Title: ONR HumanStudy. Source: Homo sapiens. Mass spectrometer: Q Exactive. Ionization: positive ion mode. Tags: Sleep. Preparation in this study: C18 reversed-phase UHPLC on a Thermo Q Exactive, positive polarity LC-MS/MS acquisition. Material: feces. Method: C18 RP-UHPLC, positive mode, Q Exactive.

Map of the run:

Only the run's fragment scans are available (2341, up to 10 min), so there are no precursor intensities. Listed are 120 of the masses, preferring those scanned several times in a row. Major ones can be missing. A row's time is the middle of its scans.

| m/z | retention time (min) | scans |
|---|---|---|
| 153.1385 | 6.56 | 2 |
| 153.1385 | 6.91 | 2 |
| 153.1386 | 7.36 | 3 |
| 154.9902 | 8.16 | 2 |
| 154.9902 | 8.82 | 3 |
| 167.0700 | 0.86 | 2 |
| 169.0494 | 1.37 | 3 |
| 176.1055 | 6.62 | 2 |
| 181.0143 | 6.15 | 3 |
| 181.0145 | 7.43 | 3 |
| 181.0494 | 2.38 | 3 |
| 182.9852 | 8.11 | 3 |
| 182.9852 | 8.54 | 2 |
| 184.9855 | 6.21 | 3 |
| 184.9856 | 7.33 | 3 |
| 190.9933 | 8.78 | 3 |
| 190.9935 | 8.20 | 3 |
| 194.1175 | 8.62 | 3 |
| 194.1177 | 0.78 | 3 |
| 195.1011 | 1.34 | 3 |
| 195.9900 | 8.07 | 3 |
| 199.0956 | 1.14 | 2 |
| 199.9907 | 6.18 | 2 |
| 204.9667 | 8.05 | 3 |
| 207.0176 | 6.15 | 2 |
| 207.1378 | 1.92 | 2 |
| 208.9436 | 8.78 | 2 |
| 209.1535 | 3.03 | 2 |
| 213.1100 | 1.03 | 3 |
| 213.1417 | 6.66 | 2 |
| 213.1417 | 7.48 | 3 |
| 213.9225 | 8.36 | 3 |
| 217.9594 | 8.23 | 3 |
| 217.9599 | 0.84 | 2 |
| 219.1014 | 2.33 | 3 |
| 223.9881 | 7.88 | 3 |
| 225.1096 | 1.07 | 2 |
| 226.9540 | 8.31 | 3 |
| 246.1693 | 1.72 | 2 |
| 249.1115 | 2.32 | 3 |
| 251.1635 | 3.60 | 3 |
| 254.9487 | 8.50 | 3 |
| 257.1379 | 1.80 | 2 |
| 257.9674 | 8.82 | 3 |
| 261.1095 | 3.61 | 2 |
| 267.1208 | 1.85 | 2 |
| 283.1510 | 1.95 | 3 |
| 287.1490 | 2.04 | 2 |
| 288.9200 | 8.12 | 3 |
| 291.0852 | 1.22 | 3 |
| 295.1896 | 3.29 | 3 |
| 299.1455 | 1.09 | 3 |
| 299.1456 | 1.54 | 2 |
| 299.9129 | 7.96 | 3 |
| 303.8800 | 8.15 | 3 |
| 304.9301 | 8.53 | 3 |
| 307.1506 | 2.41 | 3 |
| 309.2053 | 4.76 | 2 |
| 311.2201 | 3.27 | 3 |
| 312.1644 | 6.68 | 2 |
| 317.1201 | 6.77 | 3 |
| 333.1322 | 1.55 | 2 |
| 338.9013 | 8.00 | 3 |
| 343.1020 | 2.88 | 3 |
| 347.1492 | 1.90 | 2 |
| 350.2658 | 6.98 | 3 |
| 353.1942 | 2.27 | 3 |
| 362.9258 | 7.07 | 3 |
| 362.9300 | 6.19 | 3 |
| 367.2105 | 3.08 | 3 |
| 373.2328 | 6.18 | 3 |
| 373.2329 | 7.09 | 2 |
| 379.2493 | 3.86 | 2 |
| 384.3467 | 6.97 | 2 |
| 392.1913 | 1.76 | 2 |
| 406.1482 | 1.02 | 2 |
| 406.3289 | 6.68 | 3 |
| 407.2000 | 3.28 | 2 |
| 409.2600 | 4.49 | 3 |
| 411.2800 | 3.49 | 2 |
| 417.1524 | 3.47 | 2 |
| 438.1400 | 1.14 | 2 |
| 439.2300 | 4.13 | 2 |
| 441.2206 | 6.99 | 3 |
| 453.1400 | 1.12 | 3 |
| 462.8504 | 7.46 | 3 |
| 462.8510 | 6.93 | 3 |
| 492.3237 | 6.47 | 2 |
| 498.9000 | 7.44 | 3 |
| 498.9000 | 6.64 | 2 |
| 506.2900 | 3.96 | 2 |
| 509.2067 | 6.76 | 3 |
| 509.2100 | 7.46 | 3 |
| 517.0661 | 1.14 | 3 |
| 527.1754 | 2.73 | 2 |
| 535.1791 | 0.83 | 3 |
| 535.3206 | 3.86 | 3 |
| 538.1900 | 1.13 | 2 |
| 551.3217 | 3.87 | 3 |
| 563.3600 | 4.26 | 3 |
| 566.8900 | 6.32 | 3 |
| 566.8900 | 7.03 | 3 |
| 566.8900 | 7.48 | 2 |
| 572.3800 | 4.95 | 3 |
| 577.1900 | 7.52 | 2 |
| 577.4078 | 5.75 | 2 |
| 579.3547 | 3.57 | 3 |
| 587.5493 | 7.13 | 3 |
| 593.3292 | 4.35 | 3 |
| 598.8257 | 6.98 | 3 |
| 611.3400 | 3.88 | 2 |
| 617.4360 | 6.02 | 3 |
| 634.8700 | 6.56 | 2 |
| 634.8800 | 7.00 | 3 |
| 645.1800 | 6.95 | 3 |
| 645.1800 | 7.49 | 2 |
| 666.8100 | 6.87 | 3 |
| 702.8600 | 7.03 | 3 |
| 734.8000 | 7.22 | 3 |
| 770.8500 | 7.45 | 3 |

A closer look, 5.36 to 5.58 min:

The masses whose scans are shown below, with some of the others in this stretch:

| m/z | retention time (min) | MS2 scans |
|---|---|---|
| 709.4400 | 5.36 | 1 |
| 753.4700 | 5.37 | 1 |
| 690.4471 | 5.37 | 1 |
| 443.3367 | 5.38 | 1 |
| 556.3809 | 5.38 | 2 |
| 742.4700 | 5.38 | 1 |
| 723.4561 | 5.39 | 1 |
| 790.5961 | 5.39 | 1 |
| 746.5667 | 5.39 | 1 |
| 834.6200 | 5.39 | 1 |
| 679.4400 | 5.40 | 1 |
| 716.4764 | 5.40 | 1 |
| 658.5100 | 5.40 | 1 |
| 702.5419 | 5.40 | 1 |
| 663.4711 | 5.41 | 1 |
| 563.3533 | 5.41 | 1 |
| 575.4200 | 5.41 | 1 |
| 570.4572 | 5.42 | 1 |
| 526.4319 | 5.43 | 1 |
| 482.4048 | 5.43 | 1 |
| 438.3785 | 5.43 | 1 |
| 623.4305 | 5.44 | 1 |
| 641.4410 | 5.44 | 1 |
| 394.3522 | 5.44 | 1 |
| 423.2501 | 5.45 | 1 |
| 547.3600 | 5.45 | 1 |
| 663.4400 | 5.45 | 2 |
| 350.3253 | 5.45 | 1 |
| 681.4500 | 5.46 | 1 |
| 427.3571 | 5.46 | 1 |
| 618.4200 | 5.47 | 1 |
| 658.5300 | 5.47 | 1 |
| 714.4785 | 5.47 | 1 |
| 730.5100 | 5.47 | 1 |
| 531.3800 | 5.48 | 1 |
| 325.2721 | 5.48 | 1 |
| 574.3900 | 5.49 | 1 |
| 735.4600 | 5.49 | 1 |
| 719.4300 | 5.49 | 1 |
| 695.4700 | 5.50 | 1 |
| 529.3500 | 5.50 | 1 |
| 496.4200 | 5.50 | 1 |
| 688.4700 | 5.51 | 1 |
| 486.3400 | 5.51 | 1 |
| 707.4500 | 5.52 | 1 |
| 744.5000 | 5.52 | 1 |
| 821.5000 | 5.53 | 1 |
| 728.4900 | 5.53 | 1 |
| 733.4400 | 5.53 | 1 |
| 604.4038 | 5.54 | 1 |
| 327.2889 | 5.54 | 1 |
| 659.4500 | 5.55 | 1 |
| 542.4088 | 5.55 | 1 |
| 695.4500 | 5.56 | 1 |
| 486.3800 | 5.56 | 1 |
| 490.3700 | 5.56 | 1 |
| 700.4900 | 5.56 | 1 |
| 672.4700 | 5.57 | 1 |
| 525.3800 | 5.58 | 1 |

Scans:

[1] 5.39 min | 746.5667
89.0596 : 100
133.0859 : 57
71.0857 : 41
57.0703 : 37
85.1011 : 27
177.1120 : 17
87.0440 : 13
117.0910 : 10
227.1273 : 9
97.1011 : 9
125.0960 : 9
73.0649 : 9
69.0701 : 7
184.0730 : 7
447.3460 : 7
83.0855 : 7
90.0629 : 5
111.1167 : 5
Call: Likely formula C37H76O13 ([M+NH4]+, ion C37H80NO13+). Class: Organooxygen compounds.
Peaks:
- m/z 57.0703 C4H9+
- m/z 69.0701 C5H9+
- m/z 71.0857 C5H11+
- m/z 73.0649 C4H9O+
- m/z 83.0855 C6H11+
- m/z 85.1011 C6H13+
- m/z 87.0440 C4H7O2+
- m/z 89.0596 C4H9O2+
- m/z 97.1011 C7H13+
- m/z 111.1167 C8H15+
- m/z 117.0910 C6H13O2+
- m/z 133.0859 C6H13O3+
- m/z 177.1120 C8H17O4+
- m/z 227.1273 C12H19O4+

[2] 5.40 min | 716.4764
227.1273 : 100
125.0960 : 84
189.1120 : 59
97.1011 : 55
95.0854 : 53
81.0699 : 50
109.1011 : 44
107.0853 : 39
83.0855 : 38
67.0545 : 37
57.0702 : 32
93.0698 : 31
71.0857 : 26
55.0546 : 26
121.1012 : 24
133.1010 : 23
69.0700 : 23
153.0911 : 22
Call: Fragments with one fitting formula: 133.1010 C10H13+, 109.1011 C8H13+, 97.1011 C7H13+, 93.0698 C7H9+, 83.0855 C6H11+, 81.0699 C6H9+, 71.0857 C5H11+, 69.0700 C5H9+, 67.0545 C5H7+, 57.0702 C4H9+, 55.0546 C4H7+. No formula scored well. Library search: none.

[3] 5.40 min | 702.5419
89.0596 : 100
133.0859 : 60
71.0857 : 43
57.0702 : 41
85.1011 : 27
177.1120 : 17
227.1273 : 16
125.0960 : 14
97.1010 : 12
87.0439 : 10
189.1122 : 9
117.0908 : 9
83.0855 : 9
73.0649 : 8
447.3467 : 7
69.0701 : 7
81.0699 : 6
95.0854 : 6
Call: Likely formula C35H72O12 ([M+NH4]+, ion C35H76NO12+).
Peaks:
- m/z 57.0702 C4H9+
- m/z 69.0701 C5H9+
- m/z 71.0857 C5H11+
- m/z 73.0649 C4H9O+
- m/z 81.0699 C6H9+
- m/z 83.0855 C6H11+
- m/z 85.1011 C6H13+
- m/z 87.0439 C4H7O2+
- m/z 89.0596 C4H9O2+
- m/z 95.0854 C7H11+
- m/z 97.1010 C7H13+
- m/z 117.0908 C6H13O2+
- m/z 133.0859 C6H13O3+
- m/z 177.1120 C8H17O4+
- m/z 189.1122 C9H17O4+
- m/z 227.1273 C12H19O4+

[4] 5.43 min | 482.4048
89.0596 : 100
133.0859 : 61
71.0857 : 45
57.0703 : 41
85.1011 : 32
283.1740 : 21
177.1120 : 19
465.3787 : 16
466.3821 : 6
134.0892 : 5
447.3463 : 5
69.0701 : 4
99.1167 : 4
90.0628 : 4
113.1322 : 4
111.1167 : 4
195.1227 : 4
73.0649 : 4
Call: Likely formula C25H52O7 ([M+NH4]+, ion C25H56NO7+).
Peaks:
- m/z 57.0703 C4H9+
- m/z 69.0701 C5H9+
- m/z 71.0857 C5H11+
- m/z 85.1011 C6H13+
- m/z 99.1167 C7H15+
- m/z 283.1740 C12H27O7+ (C13H29N lost)
- m/z 465.3787 C25H53O7+ (NH3 lost)

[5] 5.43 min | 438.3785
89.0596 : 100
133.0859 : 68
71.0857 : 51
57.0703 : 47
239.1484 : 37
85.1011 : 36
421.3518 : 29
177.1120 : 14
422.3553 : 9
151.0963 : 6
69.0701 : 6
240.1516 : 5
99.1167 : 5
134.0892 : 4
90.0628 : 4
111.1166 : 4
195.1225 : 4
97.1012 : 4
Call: Likely formula C23H48O6 ([M+NH4]+, ion C23H52NO6+).
Peaks:
- m/z 57.0703 C4H9+
- m/z 69.0701 C5H9+
- m/z 71.0857 C5H11+
- m/z 85.1011 C6H13+
- m/z 99.1167 C7H15+
- m/z 111.1166 C8H15+
- m/z 151.0963 C6H15O4+
- m/z 239.1484 C10H23O6+ (C13H29N lost)
- m/z 421.3518 C23H49O6+ (NH3 lost)

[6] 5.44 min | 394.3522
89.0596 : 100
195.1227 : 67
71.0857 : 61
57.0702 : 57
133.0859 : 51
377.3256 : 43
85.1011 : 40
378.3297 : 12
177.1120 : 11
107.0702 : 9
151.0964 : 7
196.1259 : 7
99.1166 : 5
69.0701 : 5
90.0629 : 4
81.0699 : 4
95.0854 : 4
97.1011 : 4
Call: Likely formula C21H44O5 ([M+NH4]+, ion C21H48NO5+). Class: Organooxygen compounds.
Peaks:
- m/z 57.0702 C4H9+
- m/z 69.0701 C5H9+
- m/z 71.0857 C5H11+
- m/z 85.1011 C6H13+
- m/z 99.1166 C7H15+
- m/z 107.0702 C4H11O3+
- m/z 151.0964 C6H15O4+
- m/z 195.1227 C8H19O5+ (C13H29N lost)
- m/z 377.3256 C21H45O5+ (NH3 lost)

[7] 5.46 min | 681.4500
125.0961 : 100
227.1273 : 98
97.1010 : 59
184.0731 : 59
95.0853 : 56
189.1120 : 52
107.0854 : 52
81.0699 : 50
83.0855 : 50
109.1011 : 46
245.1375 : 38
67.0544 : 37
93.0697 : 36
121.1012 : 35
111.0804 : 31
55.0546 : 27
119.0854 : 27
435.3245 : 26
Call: Fragments with one fitting formula: 119.0854 C9H11+, 109.1011 C8H13+, 97.1010 C7H13+, 83.0855 C6H11+, 81.0699 C6H9+, 67.0544 C5H7+, 55.0546 C4H7+. No formula scored well. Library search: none.

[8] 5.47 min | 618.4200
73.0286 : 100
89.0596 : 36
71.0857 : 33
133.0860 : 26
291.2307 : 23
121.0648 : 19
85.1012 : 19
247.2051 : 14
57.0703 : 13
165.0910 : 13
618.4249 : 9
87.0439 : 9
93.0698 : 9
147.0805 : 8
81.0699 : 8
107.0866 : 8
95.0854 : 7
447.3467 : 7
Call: Ion formula probably C32H60NO10+.
Chance of each structure for C32H56O10 [M+NH4]+:
- CCCCCCCCCc1ccc(OCCOCCOCCOCCOCCOCCOCCOCCOC=O)cc1 (in silico) 10%
- CCCCCCCCCc1ccc(OCCOCCOCCOCCOCCOCCOCCOCCC(=O)O)cc1 4%
- none of these 86%
Peaks:
- m/z 57.0703 C4H9+
- m/z 71.0857 C5H11+
- m/z 73.0286 C3H5O2+
- m/z 81.0699 C6H9+
- m/z 85.1012 C6H13+
- m/z 87.0439 C4H7O2+
- m/z 89.0596 C4H9O2+
- m/z 93.0698 C7H9+
- m/z 95.0854 C7H11+
- m/z 107.0866 C8H11+
- m/z 121.0648 C8H9O+
- m/z 133.0860 C6H13O3+
- m/z 147.0805 C10H11O+
- m/z 165.0910 C10H13O2+
- m/z 247.2051 C17H27O+
- m/z 291.2307 C19H31O2+
- m/z 618.4249 C32H60NO10+ (precursor)

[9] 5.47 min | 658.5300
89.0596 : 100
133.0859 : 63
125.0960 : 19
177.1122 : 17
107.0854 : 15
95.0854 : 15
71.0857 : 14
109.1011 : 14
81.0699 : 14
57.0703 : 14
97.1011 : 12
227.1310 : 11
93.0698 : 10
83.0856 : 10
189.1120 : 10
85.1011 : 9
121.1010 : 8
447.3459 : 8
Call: Ion formula probably C37H72NO8+. The call may need more than this one scan.
Chance of each structure for C37H68O8 [M+NH4]+:
- CCCCC(CC)C(=O)OCC(COC(=O)C(CC)CCCC)(COC(=O)C(CC)CCCC)COC(=O)C(CC)CCCC 23%
- CCCC(CCC)C(=O)OCC(COC(=O)C(CCC)CCC)(COC(=O)C(CCC)CCC)COC(=O)C(CCC)CCC 7%
- none of these 70%
Peaks:
- m/z 57.0703 C4H9+
- m/z 71.0857 C5H11+
- m/z 81.0699 C6H9+
- m/z 83.0856 C6H11+
- m/z 85.1011 C6H13+
- m/z 93.0698 C7H9+
- m/z 95.0854 C7H11+
- m/z 97.1011 C7H13+
- m/z 107.0854 C8H11+
- m/z 109.1011 C8H13+
- m/z 189.1120 C9H17O4+

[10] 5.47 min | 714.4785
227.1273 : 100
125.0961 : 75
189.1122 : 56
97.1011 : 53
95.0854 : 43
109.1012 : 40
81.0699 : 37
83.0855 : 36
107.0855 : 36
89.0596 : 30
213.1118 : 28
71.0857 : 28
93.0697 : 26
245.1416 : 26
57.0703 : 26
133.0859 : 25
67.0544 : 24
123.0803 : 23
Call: Fragments with one fitting formula: 109.1012 C8H13+, 107.0855 C8H11+, 97.1011 C7H13+, 89.0596 C4H9O2+, 83.0855 C6H11+, 81.0699 C6H9+, 71.0857 C5H11+, 67.0544 C5H7+, 57.0703 C4H9+. Formula candidates: C38H68NO11+, score 0.14. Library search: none.

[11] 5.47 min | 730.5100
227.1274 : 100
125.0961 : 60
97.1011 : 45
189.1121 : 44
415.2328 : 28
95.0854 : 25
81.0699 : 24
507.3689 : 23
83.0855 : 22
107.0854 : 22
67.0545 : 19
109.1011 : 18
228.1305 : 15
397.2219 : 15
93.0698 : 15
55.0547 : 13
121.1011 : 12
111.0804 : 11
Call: Ion formula probably C39H72NO11+.
Peaks:
- m/z 55.0547 C4H7+
- m/z 67.0545 C5H7+
- m/z 81.0699 C6H9+
- m/z 83.0855 C6H11+
- m/z 93.0698 C7H9+
- m/z 95.0854 C7H11+
- m/z 97.1011 C7H13+
- m/z 107.0854 C8H11+
- m/z 109.1011 C8H13+
- m/z 111.0804 C7H11O+
- m/z 189.1121 C9H17O4+
- m/z 227.1274 C12H19O4+
- m/z 397.2219 C21H33O7+
- m/z 415.2328 C21H35O8+
- m/z 507.3689 C30H51O6+

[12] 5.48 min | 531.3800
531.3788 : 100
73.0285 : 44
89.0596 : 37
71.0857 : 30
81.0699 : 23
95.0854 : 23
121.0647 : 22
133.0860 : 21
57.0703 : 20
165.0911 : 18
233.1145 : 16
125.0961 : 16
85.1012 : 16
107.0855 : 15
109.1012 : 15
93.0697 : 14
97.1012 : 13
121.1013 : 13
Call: Fragments with one fitting formula: 109.1012 C8H13+, 107.0855 C8H11+, 97.1012 C7H13+, 95.0854 C7H11+, 89.0596 C4H9O2+, 85.1012 C6H13+, 81.0699 C6H9+, 73.0285 C3H5O2+, 71.0857 C5H11+, 57.0703 C4H9+. No formula scored well. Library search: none.

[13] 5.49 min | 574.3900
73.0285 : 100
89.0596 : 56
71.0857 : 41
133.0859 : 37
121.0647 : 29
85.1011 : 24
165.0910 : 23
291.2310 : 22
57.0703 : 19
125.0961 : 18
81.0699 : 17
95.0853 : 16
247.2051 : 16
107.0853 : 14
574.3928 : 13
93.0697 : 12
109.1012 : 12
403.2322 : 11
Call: [M+NH4]+ of C30H52O9; a weak lead is CCCCCCCCCc1ccc(OCCOCCOCCOCCOCCOCCOCCC(=O)O)cc1 or something close to it.
Chance of each structure for C30H52O9 [M+NH4]+:
- CCCCCCCCCc1ccc(OCCOCCOCCOCCOCCOCCOCCC(=O)O)cc1 21%
- CCCCCCCCCc1ccc(OCCOCCOCCOCCOCCOCCOCCOC=O)cc1 (in silico) 5%
- none of these 74%
Peaks:
- m/z 57.0703 C4H9+
- m/z 71.0857 C5H11+
- m/z 73.0285 C3H5O2+
- m/z 81.0699 C6H9+
- m/z 85.1011 C6H13+
- m/z 89.0596 C4H9O2+
- m/z 93.0697 C7H9+
- m/z 95.0853 C7H11+
- m/z 107.0853 C8H11+
- m/z 109.1012 C8H13+
- m/z 121.0647 C8H9O+
- m/z 133.0859 C6H13O3+
- m/z 165.0910 C10H13O2+
- m/z 247.2051 C17H27O+
- m/z 291.2310 C19H31O2+
- m/z 403.2322 C20H35O8+ (C10H21NO lost)
- m/z 574.3928 C30H56NO9+ (precursor)

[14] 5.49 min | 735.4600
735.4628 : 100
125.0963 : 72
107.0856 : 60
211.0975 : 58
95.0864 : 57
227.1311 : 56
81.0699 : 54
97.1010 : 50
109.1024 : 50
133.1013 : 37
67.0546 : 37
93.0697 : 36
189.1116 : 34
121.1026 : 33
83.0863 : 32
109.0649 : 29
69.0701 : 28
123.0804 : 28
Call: Fragments with one fitting formula: 133.1013 C10H13+, 109.1024 C8H13+, 107.0856 C8H11+, 97.1010 C7H13+, 95.0864 C7H11+, 83.0863 C6H11+, 81.0699 C6H9+, 69.0701 C5H9+, 67.0546 C5H7+. Formula candidates: C48H63O6+, score 0.20. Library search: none.

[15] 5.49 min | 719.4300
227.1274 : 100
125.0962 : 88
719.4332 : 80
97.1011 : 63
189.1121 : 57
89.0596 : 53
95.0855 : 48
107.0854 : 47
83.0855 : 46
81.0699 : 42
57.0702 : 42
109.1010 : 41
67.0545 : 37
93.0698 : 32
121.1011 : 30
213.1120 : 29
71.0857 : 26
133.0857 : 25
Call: Fragments with one fitting formula: 107.0854 C8H11+, 97.1011 C7H13+, 95.0855 C7H11+, 93.0698 C7H9+, 89.0596 C4H9O2+, 83.0855 C6H11+, 81.0699 C6H9+, 71.0857 C5H11+, 67.0545 C5H7+, 57.0702 C4H9+. No formula scored well. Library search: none.

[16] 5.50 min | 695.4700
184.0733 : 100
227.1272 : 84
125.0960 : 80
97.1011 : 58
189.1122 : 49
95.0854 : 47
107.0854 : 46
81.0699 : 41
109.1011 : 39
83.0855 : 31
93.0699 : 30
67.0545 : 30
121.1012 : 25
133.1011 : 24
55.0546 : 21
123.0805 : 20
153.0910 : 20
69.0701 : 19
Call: Fragments with one fitting formula: 133.1011 C10H13+, 109.1011 C8H13+, 107.0854 C8H11+, 97.1011 C7H13+, 93.0699 C7H9+, 83.0855 C6H11+, 81.0699 C6H9+, 69.0701 C5H9+, 67.0545 C5H7+, 55.0546 C4H7+. No formula scored well. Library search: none.

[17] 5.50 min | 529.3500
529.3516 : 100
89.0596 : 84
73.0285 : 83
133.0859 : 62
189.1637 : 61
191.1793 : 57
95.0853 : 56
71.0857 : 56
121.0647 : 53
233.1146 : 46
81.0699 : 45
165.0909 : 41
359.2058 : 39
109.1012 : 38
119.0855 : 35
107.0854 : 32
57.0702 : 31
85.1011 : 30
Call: Ion formula probably C30H50NaO6+. A better scan would help confirm this.
Peaks:
- m/z 57.0702 C4H9+
- m/z 71.0857 C5H11+
- m/z 73.0285 C3H5O2+
- m/z 81.0699 C6H9+
- m/z 85.1011 C6H13+
- m/z 95.0853 C7H11+
- m/z 107.0854 C8H11+
- m/z 109.1012 C8H13+
- m/z 119.0855 C9H11+
- m/z 121.0647 C8H9O+
- m/z 165.0909 C10H13O2+
- m/z 189.1637 C14H21+
- m/z 191.1793 C14H23+
- m/z 233.1146 C12H18NaO3+
- m/z 529.3516 C30H50NaO6+ (precursor)

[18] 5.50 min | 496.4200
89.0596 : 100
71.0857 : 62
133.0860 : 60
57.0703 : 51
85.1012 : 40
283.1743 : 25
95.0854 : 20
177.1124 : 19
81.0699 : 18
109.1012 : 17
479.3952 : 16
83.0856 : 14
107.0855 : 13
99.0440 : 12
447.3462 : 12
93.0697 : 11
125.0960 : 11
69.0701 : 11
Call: [M+NH4]+ of C26H54O7; a weak lead is 3,6,9,12,15,18-Hexaoxadotriacontan-1-ol, CCCCCCCCCCCCCCOCCOCCOCCOCCOCCOCCO or something close to it. Class: Organooxygen compounds.
Peaks:
- m/z 57.0703 C4H9+
- m/z 69.0701 C5H9+
- m/z 71.0857 C5H11+
- m/z 81.0699 C6H9+
- m/z 83.0856 C6H11+
- m/z 85.1012 C6H13+
- m/z 93.0697 C7H9+
- m/z 95.0854 C7H11+
- m/z 99.0440 C5H7O2+
- m/z 107.0855 C8H11+
- m/z 109.1012 C8H13+
- m/z 283.1743 C12H27O7+
- m/z 479.3952 C26H55O7+ (NH3 lost)

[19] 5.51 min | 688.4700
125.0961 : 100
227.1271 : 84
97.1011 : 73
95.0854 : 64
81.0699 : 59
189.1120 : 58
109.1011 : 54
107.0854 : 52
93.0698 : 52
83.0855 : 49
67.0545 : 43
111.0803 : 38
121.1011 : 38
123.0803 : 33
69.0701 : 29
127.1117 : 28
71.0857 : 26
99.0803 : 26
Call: Fragments with one fitting formula: 109.1011 C8H13+, 107.0854 C8H11+, 97.1011 C7H13+, 93.0698 C7H9+, 83.0855 C6H11+, 81.0699 C6H9+, 71.0857 C5H11+, 69.0701 C5H9+, 67.0545 C5H7+. Formula candidates: C40H67NO6P+, score 0.11. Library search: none.

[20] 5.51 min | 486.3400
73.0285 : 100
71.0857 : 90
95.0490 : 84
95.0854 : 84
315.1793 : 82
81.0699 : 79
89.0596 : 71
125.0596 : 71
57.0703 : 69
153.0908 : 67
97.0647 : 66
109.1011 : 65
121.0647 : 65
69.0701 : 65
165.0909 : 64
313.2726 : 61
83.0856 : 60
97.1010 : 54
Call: Ion formula probably C26H48NO7+. A better scan would help confirm this.
Peaks:
- m/z 57.0703 C4H9+
- m/z 69.0701 C5H9+
- m/z 71.0857 C5H11+
- m/z 73.0285 C3H5O2+
- m/z 81.0699 C6H9+
- m/z 83.0856 C6H11+
- m/z 95.0490 C6H7O+
- m/z 95.0854 C7H11+
- m/z 97.0647 C6H9O+
- m/z 97.1010 C7H13+
- m/z 109.1011 C8H13+
- m/z 121.0647 C8H9O+
- m/z 125.0596 C7H9O2+
- m/z 153.0908 C9H13O2+
- m/z 165.0909 C10H13O2+
- m/z 313.2726 C19H37O3+ (C7H11NO4 lost)
- m/z 315.1793 C16H27O6+ (C10H21NO lost)

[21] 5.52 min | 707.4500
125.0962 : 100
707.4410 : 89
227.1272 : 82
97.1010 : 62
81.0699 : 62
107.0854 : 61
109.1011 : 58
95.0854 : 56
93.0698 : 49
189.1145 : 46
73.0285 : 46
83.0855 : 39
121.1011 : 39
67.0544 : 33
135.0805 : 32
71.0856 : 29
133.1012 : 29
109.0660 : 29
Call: Fragments with one fitting formula: 133.1012 C10H13+, 109.1011 C8H13+, 109.0660 C7H9O+, 107.0854 C8H11+, 97.1010 C7H13+, 93.0698 C7H9+, 83.0855 C6H11+, 81.0699 C6H9+, 73.0285 C3H5O2+, 71.0856 C5H11+, 67.0544 C5H7+. Formula candidates: C43H63O8+, score 0.13. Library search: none.

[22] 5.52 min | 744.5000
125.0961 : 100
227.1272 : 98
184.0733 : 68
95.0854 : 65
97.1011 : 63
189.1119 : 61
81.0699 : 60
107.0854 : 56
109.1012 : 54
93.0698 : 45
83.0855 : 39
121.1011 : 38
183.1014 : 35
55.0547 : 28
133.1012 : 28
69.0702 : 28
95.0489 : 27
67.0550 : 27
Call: Fragments with one fitting formula: 133.1012 C10H13+, 109.1012 C8H13+, 107.0854 C8H11+, 97.1011 C7H13+, 93.0698 C7H9+, 83.0855 C6H11+, 81.0699 C6H9+, 69.0702 C5H9+, 67.0550 C5H7+, 55.0547 C4H7+. Formula candidates: C43H70NO9+, score 0.08. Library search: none.

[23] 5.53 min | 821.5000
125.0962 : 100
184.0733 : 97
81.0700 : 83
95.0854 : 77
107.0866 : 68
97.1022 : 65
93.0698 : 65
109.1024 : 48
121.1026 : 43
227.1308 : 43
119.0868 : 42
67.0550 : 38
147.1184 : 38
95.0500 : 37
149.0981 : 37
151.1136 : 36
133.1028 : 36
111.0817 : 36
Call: Fragments with one fitting formula: 111.0817 C7H11O+, 109.1024 C8H13+, 107.0866 C8H11+, 97.1022 C7H13+, 95.0854 C7H11+, 93.0698 C7H9+, 81.0700 C6H9+, 67.0550 C5H7+. No formula scored well. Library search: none. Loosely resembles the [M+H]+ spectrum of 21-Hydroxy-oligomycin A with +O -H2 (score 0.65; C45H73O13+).

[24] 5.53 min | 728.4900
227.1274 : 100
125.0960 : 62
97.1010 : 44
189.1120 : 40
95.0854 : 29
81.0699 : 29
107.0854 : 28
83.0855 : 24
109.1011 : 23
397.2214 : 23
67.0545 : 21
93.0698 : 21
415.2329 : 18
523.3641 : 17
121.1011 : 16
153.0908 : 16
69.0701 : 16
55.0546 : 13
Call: Ion formula probably C39H70NO11+.
Peaks:
- m/z 55.0546 C4H7+
- m/z 67.0545 C5H7+
- m/z 69.0701 C5H9+
- m/z 81.0699 C6H9+
- m/z 83.0855 C6H11+
- m/z 93.0698 C7H9+
- m/z 95.0854 C7H11+
- m/z 97.1010 C7H13+
- m/z 107.0854 C8H11+
- m/z 109.1011 C8H13+
- m/z 153.0908 C9H13O2+
- m/z 189.1120 C9H17O4+
- m/z 227.1274 C12H19O4+
- m/z 397.2214 C21H33O7+
- m/z 415.2329 C21H35O8+
- m/z 523.3641 C30H51O7+

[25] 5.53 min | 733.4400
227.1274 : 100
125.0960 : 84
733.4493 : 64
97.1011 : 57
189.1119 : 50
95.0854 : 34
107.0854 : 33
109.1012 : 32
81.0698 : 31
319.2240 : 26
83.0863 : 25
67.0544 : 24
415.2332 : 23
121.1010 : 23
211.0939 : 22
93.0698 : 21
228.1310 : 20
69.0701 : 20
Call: Fragments with one fitting formula: 109.1012 C8H13+, 107.0854 C8H11+, 97.1011 C7H13+, 93.0698 C7H9+, 83.0863 C6H11+, 81.0698 C6H9+, 69.0701 C5H9+, 67.0544 C5H7+. No formula scored well. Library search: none.

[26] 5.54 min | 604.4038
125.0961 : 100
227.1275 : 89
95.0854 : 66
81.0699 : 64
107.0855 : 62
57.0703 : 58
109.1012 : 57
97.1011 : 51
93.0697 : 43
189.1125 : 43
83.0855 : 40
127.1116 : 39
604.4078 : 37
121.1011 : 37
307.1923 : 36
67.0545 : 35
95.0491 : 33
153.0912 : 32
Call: Fragments with one fitting formula: 109.1012 C8H13+, 107.0855 C8H11+, 97.1011 C7H13+, 83.0855 C6H11+, 81.0699 C6H9+, 67.0545 C5H7+, 57.0703 C4H9+. Formula candidates: C31H58NO10+, score 0.22. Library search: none.

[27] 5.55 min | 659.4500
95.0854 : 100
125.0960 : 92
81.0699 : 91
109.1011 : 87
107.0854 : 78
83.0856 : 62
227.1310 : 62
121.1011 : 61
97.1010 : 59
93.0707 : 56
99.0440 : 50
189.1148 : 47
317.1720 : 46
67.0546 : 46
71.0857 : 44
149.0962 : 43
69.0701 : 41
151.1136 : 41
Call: Fragments with one fitting formula: 109.1011 C8H13+, 107.0854 C8H11+, 97.1010 C7H13+, 93.0707 C7H9+, 83.0856 C6H11+, 81.0699 C6H9+, 71.0857 C5H11+, 69.0701 C5H9+, 67.0546 C5H7+. No formula scored well. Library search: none.

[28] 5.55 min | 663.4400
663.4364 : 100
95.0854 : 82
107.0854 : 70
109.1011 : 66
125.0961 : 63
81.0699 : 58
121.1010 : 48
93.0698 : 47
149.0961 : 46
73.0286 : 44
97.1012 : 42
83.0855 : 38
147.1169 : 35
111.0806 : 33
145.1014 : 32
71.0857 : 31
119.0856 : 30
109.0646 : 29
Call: Fragments with one fitting formula: 147.1169 C11H15+, 145.1014 C11H13+, 119.0856 C9H11+, 109.1011 C8H13+, 97.1012 C7H13+, 93.0698 C7H9+, 83.0855 C6H11+, 81.0699 C6H9+, 73.0286 C3H5O2+, 71.0857 C5H11+. No formula scored well. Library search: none.

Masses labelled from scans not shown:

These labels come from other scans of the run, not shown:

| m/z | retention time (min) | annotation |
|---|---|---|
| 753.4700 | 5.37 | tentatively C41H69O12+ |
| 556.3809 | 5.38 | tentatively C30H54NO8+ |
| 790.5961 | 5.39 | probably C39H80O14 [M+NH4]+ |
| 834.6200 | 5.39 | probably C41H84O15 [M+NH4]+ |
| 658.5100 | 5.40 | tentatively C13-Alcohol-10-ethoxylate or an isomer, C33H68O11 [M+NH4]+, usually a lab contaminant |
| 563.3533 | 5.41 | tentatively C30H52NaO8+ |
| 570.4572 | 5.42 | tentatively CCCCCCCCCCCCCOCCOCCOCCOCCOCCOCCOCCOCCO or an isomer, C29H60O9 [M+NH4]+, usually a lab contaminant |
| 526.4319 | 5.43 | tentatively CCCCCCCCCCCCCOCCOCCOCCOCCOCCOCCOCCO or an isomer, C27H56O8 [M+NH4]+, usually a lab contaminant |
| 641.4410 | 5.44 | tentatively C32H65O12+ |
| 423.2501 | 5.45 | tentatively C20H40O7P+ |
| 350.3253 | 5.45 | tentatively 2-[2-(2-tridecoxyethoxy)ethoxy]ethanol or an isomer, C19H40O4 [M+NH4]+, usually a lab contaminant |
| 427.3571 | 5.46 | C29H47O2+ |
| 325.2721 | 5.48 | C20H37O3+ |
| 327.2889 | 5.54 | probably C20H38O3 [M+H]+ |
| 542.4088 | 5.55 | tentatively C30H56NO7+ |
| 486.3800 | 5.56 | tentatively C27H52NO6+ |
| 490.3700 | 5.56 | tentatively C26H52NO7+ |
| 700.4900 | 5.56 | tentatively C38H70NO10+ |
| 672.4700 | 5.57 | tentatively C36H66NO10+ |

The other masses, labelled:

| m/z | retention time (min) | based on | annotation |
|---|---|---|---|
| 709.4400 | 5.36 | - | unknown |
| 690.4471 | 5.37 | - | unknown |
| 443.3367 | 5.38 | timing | probably [M+Na]+ of the molecule that gives 438.3785 (C23H48O6), in a PEG-type series, so probably a contaminant |
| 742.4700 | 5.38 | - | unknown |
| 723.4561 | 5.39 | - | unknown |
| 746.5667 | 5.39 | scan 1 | probably C37H76O13 [M+NH4]+ |
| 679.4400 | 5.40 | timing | probably [M+K]+ of the molecule that gives 658.5100 (tentatively C13-Alcohol-10-ethoxylate or an isomer), usually a lab contaminant |
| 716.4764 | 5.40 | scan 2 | unknown |
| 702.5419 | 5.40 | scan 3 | probably C35H72O12 [M+NH4]+ |
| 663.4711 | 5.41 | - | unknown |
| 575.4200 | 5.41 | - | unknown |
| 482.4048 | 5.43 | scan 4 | probably C25H52O7 [M+NH4]+, in a PEG-type series, so probably a contaminant |
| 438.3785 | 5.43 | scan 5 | probably C23H48O6 [M+NH4]+, in a PEG-type series, so probably a contaminant |
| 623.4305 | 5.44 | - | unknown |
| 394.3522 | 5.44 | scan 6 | probably C21H44O5 [M+NH4]+, in a PEG-type series, so probably a contaminant |
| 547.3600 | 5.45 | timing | probably [M+K]+ of the molecule that gives 526.4319 (tentatively CCCCCCCCCCCCCOCCOCCOCCOCCOCCOCCOCCO or an isomer), usually a lab contaminant |
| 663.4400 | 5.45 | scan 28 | unknown |
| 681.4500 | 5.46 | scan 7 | unknown |
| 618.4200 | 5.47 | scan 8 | tentatively C32H60NO10+ |
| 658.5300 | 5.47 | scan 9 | tentatively C37H72NO8+ |
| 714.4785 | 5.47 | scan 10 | unknown |
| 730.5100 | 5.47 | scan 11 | tentatively C39H72NO11+ |
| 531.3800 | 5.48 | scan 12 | unknown |
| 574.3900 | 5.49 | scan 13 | tentatively CCCCCCCCCc1ccc(OCCOCCOCCOCCOCCOCCOCCC(=O)O)cc1 or an isomer, C30H52O9 [M+NH4]+, usually a lab contaminant |
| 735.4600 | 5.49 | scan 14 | unknown |
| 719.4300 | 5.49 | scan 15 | unknown |
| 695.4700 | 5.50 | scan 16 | unknown |
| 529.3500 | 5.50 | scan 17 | tentatively C30H50NaO6+ |
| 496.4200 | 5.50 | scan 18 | tentatively 3,6,9,12,15,18-Hexaoxadotriacontan-1-ol or an isomer, C26H54O7 [M+NH4]+, usually a lab contaminant |
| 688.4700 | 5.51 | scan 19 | unknown |
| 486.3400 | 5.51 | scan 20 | tentatively C26H48NO7+ |
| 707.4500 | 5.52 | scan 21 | unknown |
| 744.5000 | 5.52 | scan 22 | unknown |
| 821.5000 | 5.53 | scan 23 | unknown |
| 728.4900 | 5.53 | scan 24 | tentatively C39H70NO11+ |
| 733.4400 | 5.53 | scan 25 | unknown |
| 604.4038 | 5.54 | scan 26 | unknown |
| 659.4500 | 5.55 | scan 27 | unknown |
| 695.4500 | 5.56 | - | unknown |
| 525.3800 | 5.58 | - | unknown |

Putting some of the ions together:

- At 5.40 min, 2 masses probably come from one molecule, tentatively C13-Alcohol-10-ethoxylate or an isomer (C33H68O11), usually a lab contaminant: 658.5100 [M+NH4]+ and 679.4400 [M+K]+.
- At 5.43 min, 2 masses probably come from one molecule, tentatively CCCCCCCCCCCCCOCCOCCOCCOCCOCCOCCOCCO or an isomer (C27H56O8), usually a lab contaminant: 526.4319 [M+NH4]+ and 547.3600 [M+K]+.
- At 5.43 min, 2 masses probably come from one molecule, C23H48O6, in a PEG-type series, so probably a contaminant: 438.3785 [M+NH4]+ and 443.3367 [M+Na]+.